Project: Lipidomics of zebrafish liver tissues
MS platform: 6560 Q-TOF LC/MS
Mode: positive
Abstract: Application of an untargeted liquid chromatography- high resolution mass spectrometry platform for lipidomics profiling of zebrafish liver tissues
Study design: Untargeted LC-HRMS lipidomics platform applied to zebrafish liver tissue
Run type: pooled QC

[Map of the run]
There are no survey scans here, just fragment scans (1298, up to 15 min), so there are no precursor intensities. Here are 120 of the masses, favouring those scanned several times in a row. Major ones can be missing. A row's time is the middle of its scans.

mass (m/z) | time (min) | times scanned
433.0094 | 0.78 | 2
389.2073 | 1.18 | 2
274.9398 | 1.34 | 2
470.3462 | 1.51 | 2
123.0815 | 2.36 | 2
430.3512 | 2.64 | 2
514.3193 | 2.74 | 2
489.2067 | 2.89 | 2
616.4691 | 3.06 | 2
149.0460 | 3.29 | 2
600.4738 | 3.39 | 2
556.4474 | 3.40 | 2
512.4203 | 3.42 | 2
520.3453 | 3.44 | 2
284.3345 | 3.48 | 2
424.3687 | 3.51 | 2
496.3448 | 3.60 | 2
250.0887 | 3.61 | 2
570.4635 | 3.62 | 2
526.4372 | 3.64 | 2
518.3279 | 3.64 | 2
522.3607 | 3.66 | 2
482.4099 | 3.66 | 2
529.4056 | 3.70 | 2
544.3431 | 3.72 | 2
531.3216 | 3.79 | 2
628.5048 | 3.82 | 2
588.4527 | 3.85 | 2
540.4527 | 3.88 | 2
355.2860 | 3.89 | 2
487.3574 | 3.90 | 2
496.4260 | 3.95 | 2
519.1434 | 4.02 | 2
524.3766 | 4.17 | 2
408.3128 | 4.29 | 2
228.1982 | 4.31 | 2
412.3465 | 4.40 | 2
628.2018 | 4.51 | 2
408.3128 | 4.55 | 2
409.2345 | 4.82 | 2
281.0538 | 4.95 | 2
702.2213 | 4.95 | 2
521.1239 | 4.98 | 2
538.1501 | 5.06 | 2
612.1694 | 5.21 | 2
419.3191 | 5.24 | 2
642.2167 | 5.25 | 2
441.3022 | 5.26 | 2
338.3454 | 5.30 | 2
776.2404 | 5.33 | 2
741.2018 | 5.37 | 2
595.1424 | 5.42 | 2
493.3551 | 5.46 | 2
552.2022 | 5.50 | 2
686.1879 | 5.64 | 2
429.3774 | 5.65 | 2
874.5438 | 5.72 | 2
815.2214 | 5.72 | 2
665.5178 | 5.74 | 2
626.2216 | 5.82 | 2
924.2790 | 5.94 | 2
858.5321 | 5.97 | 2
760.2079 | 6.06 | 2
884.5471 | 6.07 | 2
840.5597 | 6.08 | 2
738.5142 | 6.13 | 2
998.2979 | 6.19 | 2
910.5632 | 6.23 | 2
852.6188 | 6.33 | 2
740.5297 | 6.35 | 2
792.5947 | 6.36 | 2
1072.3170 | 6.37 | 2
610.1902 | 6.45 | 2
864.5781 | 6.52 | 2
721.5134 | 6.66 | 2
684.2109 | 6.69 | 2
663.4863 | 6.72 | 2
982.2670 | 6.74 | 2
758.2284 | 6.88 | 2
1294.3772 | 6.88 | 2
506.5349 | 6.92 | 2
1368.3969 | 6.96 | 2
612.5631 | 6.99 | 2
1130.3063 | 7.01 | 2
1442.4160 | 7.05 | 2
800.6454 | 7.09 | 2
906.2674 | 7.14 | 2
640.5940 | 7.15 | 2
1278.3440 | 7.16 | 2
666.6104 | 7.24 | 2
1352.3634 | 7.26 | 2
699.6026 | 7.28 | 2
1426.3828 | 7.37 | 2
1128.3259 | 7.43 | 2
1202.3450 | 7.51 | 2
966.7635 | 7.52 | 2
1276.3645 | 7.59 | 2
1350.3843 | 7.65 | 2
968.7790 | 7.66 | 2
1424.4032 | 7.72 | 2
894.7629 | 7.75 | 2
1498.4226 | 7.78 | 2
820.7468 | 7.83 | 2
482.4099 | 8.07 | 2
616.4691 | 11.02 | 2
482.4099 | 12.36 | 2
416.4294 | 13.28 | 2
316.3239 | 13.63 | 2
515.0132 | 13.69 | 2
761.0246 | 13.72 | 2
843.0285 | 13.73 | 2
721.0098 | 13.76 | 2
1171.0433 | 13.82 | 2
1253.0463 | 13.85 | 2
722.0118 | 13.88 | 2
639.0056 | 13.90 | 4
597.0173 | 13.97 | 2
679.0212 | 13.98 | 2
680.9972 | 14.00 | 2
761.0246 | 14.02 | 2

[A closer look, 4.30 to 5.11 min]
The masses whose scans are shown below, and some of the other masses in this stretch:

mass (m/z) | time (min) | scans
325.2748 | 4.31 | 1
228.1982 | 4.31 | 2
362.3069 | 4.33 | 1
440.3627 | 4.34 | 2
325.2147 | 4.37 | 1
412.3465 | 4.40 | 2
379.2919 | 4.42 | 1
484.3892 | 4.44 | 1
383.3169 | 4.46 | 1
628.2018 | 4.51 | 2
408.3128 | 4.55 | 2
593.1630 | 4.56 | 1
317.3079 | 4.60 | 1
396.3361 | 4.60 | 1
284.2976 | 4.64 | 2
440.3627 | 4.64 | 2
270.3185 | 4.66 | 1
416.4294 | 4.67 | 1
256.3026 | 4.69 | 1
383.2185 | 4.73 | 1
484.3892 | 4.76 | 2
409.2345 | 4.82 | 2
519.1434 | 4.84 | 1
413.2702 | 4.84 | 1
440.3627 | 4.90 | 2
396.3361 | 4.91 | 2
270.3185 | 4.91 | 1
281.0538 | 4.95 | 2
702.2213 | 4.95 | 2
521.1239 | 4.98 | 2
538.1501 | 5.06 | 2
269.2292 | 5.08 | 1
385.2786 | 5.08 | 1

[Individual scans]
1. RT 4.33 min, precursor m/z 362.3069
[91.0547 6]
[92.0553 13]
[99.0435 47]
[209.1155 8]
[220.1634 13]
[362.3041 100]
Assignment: Best ion formula, uncertain: C23H40NO2+. This scan alone may not settle the call. (p = 0.86)

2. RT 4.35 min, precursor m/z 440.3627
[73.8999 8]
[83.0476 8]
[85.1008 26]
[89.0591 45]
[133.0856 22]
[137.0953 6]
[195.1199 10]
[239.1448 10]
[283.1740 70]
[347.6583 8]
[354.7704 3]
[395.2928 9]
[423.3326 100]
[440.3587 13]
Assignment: Precursor loses NH3 to 423.3326. Fragments: 423.3326 C22H47O7+, 283.1740 C12H27O7+. [M+NH4]+ of C22H46O7; a weak lead is CCCCCCCCCCOCCOCCOCCOCCOCCOCCO or something close to it. (p = 0.52). Class: Organooxygen compounds.
Chance of each structure for C22H46O7 [M+NH4]+: CCCCCCCCCCOCCOCCOCCOCCOCCOCCO, p=0.35 | CC(C)CCCCCCCOCCOCCOCCOCCOCCOCCO, p=0.05 | CCCCCC(CCC)COCCOCCOCCOCCOCCOCCO, p=0.03 | something else, p=0.57

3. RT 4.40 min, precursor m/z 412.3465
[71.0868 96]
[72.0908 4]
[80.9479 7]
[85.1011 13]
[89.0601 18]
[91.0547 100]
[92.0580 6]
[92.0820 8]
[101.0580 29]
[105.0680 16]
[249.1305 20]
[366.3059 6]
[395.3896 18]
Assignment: Best ion formula, uncertain: C24H46NO4+. This scan alone may not settle the call.

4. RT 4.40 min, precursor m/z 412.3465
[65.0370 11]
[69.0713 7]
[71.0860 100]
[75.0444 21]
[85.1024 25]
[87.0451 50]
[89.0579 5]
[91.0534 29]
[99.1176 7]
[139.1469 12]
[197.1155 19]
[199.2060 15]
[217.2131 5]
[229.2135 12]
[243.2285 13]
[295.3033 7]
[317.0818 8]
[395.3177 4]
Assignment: Likely formula C24H42O4 ([M+NH4]+, ion C24H46NO4+). This scan alone may not settle the call. (p = 0.80)

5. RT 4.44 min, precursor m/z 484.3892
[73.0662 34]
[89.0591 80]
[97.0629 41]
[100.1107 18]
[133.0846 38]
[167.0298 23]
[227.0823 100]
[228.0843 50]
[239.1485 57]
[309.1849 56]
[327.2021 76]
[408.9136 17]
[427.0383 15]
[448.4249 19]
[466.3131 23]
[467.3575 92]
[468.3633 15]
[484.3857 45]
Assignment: Precursor loses NH3 to 467.3575. The ion is C24H54NO8+. This scan alone may not settle the call.

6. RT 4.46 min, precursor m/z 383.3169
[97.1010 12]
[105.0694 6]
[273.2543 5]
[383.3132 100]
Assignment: Best ion formula, uncertain: C21H44NaO4+. This ion alone may not settle the call. (p = 0.69)

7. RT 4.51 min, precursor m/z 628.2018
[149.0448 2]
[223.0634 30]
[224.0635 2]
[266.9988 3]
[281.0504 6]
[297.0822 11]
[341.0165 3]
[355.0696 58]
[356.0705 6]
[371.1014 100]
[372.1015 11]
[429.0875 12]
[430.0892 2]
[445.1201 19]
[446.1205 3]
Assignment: Reads as siloxane background ion. (p = 0.95)

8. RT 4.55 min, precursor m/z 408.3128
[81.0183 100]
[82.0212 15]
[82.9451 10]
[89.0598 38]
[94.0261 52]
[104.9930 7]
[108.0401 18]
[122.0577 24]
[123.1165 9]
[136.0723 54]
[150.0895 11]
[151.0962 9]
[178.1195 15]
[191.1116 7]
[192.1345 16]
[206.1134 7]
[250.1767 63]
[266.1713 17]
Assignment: Fragments with one fitting formula: 123.1165 C9H15+, 89.0598 C4H9O2+. Formula: undetermined. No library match.

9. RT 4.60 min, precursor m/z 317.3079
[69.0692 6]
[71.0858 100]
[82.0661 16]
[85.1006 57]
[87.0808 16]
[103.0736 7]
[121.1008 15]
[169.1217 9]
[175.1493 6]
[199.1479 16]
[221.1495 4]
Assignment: Assigned product ions: 121.1008 C9H13+, 87.0808 C5H11O+, 85.1006 C6H13+, 71.0858 C5H11+. Best ion formula, uncertain: C19H41O3+. (p = 0.68).
Chance of each structure for C19H40O3 [M+H]+: 2-(2-pentadecoxyethoxy)ethanol, CCCCCCCCCCCCCCCOCCOCCO, p=0.26 | something else, p=0.74

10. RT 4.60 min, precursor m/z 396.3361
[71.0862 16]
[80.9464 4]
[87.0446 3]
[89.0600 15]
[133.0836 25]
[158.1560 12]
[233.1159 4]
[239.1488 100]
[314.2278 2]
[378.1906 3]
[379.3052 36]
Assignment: Precursor loses NH3 to 379.3052. Fragments: 379.3052 C20H43O6+, 239.1488 C10H23O6+. [M+NH4]+ of C20H42O6; a weak lead is 2-[2-[2-[2-(2-decoxyethoxy)ethoxy]ethoxy]ethoxy]ethanol, CCCCCCCCCCOCCOCCOCCOCCOCCO or something close to it. (p = 0.52). Class: Organooxygen compounds.
Chance of each structure for C20H42O6 [M+NH4]+: 2-[2-[2-[2-(2-decoxyethoxy)ethoxy]ethoxy]ethoxy]ethanol, CCCCCCCCCCOCCOCCOCCOCCOCCO, p=0.33 | CCCCC(C)CCCCOCCOCCOCCOCCOCCO, p=0.06 | CCCCCC(CCC)COCCOCCOCCOCCOCCO, p=0.04 | something else, p=0.57

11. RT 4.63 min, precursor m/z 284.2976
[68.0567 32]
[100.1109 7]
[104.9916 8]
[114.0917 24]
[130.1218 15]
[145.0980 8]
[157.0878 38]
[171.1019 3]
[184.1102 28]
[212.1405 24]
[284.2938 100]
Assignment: Best ion formula, uncertain: C18H38NO+. This scan alone may not settle the call.

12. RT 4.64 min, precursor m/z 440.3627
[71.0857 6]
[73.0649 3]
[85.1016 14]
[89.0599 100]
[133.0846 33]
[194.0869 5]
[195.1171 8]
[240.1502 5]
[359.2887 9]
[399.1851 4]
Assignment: Peaks explained: 89.0599 C4H9O2+, 85.1016 C6H13+, 71.0857 C5H11+. [M+NH4]+ of C22H46O7; a weak lead is CCCCCCCCCCOCCOCCOCCOCCOCCOCCO or something close to it. (p = 0.51). Class: Organooxygen compounds.
Chance of each structure for C22H46O7 [M+NH4]+: CCCCCCCCCCOCCOCCOCCOCCOCCOCCO, p=0.30 | something else, p=0.70

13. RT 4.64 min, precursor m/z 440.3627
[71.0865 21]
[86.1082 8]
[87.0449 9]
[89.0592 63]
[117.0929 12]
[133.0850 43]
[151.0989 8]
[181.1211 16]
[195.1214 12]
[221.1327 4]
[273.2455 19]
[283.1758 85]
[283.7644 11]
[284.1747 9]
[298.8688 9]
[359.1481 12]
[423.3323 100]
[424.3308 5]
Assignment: Assigned ions: 423.3323 C22H47O7+, 283.1758 C12H27O7+, 181.1211 C11H17O2+, 133.0850 C6H13O3+, 89.0592 C4H9O2+, 71.0865 C5H11+. Likely formula C22H46O7 ([M+NH4]+, ion C22H50NO7+). (p = 0.95). Class: Organooxygen compounds.
Chance of each structure for C22H46O7 [M+NH4]+: CCCCCCCCCCOCCOCCOCCOCCOCCOCCO, p=0.42 | CCCCCCCCC(C)OCCOCCOCCOCCOCCOCCO (in silico), p=0.05 | CCCCCC(CCC)COCCOCCOCCOCCOCCOCCO, p=0.05 | something else, p=0.48

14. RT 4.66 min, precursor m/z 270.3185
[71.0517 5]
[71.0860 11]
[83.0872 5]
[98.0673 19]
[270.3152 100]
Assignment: The ion is C18H40N+.

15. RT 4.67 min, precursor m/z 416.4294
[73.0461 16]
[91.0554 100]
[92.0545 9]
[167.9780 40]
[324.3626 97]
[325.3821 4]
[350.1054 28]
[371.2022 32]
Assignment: The ion is C29H54N+. This scan alone may not settle the call.

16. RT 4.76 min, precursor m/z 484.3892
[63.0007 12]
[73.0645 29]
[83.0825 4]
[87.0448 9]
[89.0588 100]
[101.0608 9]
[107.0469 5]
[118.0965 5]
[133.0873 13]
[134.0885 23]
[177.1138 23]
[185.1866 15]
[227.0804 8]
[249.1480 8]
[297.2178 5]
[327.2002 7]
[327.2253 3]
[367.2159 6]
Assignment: Fragments: 327.2002 C14H31O8+, 249.1480 C15H21O3+, 89.0588 C4H9O2+, 87.0448 C4H7O2+, 73.0645 C4H9O+. Best ion formula, uncertain: C24H54NO8+. (p = 0.71)

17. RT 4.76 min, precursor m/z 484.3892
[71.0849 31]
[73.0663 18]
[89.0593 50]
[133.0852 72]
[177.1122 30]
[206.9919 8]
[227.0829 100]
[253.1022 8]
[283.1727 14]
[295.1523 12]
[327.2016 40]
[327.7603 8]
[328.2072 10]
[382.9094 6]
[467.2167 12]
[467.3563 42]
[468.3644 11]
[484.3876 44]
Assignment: Precursor loses NH3 to 467.3563. Peaks explained: 467.3563 C24H51O8+, 327.2016 C14H31O8+, 177.1122 C8H17O4+, 133.0852 C6H13O3+, 89.0593 C4H9O2+, 71.0849 C5H11+. The ion is C24H54NO8+. (p = 1.00) Class: Organooxygen compounds.

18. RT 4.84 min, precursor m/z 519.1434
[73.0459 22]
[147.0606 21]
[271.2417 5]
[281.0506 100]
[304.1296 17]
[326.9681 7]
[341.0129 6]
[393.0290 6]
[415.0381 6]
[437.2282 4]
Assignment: Reads as siloxane background ion. (p = 0.95)

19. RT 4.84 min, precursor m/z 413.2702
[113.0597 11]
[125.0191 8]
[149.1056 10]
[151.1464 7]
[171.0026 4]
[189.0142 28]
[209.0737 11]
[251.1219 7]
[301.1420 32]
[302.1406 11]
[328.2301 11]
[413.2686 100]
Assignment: [M+Na]+ of C24H38O4; a weak lead is Dioctyl Phthalate, CCCCCCCCOC(=O)c1ccccc1C(=O)OCCCCCCCC or something close to it.

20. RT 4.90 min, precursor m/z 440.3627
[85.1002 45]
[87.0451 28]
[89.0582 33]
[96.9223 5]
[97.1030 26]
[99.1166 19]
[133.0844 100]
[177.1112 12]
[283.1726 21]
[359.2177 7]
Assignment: The ion is C22H50NO7+. This scan alone may not settle the call. Much of the strong signal is not assigned to this ion.

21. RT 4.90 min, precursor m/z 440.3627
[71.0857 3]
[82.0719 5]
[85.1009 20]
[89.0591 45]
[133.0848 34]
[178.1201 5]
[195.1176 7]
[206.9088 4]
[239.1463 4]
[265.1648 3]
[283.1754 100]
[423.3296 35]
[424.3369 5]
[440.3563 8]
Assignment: Assigned ions: 423.3296 C22H47O7+, 283.1754 C12H27O7+, 89.0591 C4H9O2+. [M+NH4]+ of C22H46O7; a weak lead is CCCCCCCCCCOCCOCCOCCOCCOCCOCCO or something close to it. (p = 0.51). Class: Organooxygen compounds.
Chance of each structure for C22H46O7 [M+NH4]+: CCCCCCCCCCOCCOCCOCCOCCOCCOCCO, p=0.42 | CCCCCCCCC(C)OCCOCCOCCOCCOCCOCCO (in silico), p=0.05 | CCCCCC(CCC)COCCOCCOCCOCCOCCOCCO, p=0.05 | something else, p=0.48

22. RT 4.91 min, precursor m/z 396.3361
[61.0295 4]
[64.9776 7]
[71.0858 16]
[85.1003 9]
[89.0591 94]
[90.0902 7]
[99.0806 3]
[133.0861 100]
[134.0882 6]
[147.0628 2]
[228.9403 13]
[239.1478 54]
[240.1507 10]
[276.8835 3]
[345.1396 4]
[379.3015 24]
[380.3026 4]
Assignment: Assigned product ions: 239.1478 C10H23O6+, 133.0861 C6H13O3+, 89.0591 C4H9O2+, 85.1003 C6H13+, 71.0858 C5H11+. [M+NH4]+ of C20H42O6; a weak lead is 2-[2-[2-[2-(2-decoxyethoxy)ethoxy]ethoxy]ethoxy]ethanol, CCCCCCCCCCOCCOCCOCCOCCOCCO or something close to it. (p = 0.52). Class: Organooxygen compounds.
Chance of each structure for C20H42O6 [M+NH4]+: 2-[2-[2-[2-(2-decoxyethoxy)ethoxy]ethoxy]ethoxy]ethanol, CCCCCCCCCCOCCOCCOCCOCCOCCO, p=0.33 | CCCCC(C)CCCCOCCOCCOCCOCCOCCO, p=0.06 | CCCCCC(CCC)COCCOCCOCCOCCOCCO, p=0.04 | something else, p=0.57

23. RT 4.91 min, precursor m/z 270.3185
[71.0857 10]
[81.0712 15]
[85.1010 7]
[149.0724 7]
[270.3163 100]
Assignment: The ion is C18H40N+. This scan alone may not settle the call.

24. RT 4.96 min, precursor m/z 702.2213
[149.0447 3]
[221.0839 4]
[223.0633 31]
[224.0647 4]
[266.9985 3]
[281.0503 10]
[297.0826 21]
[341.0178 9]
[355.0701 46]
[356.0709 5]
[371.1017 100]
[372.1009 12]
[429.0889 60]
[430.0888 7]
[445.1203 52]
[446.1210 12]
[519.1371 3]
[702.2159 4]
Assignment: Reads as siloxane background ion. (p = 0.95)

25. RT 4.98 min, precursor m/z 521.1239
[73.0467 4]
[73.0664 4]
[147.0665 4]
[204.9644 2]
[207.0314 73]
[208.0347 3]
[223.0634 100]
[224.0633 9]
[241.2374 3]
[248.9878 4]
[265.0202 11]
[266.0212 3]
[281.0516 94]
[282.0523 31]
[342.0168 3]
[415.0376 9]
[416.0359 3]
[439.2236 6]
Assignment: Reads as siloxane background ion. (p = 0.95)

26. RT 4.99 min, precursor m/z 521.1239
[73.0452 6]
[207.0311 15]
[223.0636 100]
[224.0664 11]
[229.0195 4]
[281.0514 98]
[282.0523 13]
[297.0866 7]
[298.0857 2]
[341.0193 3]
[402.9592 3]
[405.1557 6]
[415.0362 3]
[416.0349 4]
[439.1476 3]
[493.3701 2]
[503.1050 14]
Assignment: Reads as siloxane background ion. (p = 0.95)

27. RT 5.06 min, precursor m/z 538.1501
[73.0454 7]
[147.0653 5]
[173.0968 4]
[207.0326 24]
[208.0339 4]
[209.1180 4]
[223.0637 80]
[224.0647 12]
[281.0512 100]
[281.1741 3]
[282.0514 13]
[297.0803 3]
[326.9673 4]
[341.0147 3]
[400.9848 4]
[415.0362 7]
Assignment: Reads as siloxane background ion. (p = 0.95)

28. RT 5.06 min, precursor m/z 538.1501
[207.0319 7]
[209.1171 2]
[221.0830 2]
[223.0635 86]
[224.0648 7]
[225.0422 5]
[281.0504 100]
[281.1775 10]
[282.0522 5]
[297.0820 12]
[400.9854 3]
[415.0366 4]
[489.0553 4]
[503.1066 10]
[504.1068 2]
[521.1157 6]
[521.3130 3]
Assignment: Reads as siloxane background ion. (p = 0.95)

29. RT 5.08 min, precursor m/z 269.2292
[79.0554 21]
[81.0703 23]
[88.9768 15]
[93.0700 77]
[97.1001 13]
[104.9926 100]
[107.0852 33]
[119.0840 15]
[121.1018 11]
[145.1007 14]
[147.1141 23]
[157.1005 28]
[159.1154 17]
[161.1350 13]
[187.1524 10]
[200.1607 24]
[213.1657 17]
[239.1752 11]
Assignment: Fragments with one fitting formula: 97.1001 C7H13+, 81.0703 C6H9+. Formula: undetermined. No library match.

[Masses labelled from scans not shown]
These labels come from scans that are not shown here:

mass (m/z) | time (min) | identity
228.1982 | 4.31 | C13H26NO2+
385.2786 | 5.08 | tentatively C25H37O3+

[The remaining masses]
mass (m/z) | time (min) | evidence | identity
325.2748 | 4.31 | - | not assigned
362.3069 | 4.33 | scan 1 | tentatively C23H40NO2+
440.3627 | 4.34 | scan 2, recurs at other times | tentatively CCCCCCCCCCOCCOCCOCCOCCOCCOCCO or an isomer, C22H46O7 [M+NH4]+, usually a lab contaminant (perhaps background, or a peak's tail)
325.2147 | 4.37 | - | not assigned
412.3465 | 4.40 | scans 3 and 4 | probably C24H42O4 [M+NH4]+, in a PEG-type series, so probably a contaminant
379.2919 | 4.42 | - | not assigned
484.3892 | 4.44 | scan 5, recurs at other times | probably C24H54NO8+ (perhaps background, or a peak's tail)
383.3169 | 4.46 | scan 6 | tentatively C21H44NaO4+
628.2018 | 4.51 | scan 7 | probably a siloxane background ion
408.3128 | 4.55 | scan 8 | not assigned
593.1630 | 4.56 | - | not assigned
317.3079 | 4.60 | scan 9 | tentatively C19H41O3+
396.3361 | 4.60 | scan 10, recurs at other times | tentatively 2-[2-[2-[2-(2-decoxyethoxy)ethoxy]ethoxy]ethoxy]ethanol or an isomer, C20H42O6 [M+NH4]+, usually a lab contaminant (perhaps background, or a peak's tail)
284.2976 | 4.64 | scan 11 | tentatively C18H38NO+
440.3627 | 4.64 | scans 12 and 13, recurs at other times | tentatively CCCCCCCCCCOCCOCCOCCOCCOCCOCCO or an isomer, C22H46O7 [M+NH4]+, usually a lab contaminant (perhaps background, or a peak's tail)
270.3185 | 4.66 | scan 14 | probably C18H40N+
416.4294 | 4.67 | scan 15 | probably C29H54N+
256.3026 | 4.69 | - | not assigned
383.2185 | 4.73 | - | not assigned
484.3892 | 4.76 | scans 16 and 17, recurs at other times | tentatively C24H54NO8+ (perhaps background, or a peak's tail)
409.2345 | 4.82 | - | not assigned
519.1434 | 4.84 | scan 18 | probably a siloxane background ion
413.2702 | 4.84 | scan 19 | tentatively Dioctyl Phthalate or an isomer, C24H38O4 [M+Na]+, usually a lab contaminant
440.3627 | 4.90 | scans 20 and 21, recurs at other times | tentatively CCCCCCCCCCOCCOCCOCCOCCOCCOCCO or an isomer, C22H46O7 [M+NH4]+, usually a lab contaminant (perhaps background, or a peak's tail)
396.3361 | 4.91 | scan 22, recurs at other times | tentatively 2-[2-[2-[2-(2-decoxyethoxy)ethoxy]ethoxy]ethoxy]ethanol or an isomer, C20H42O6 [M+NH4]+, usually a lab contaminant (perhaps background, or a peak's tail)
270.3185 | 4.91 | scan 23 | probably C18H40N+
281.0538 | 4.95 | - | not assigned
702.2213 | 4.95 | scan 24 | probably a siloxane background ion
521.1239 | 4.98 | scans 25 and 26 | probably a siloxane background ion
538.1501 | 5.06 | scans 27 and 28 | probably a siloxane background ion
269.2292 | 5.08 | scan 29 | not assigned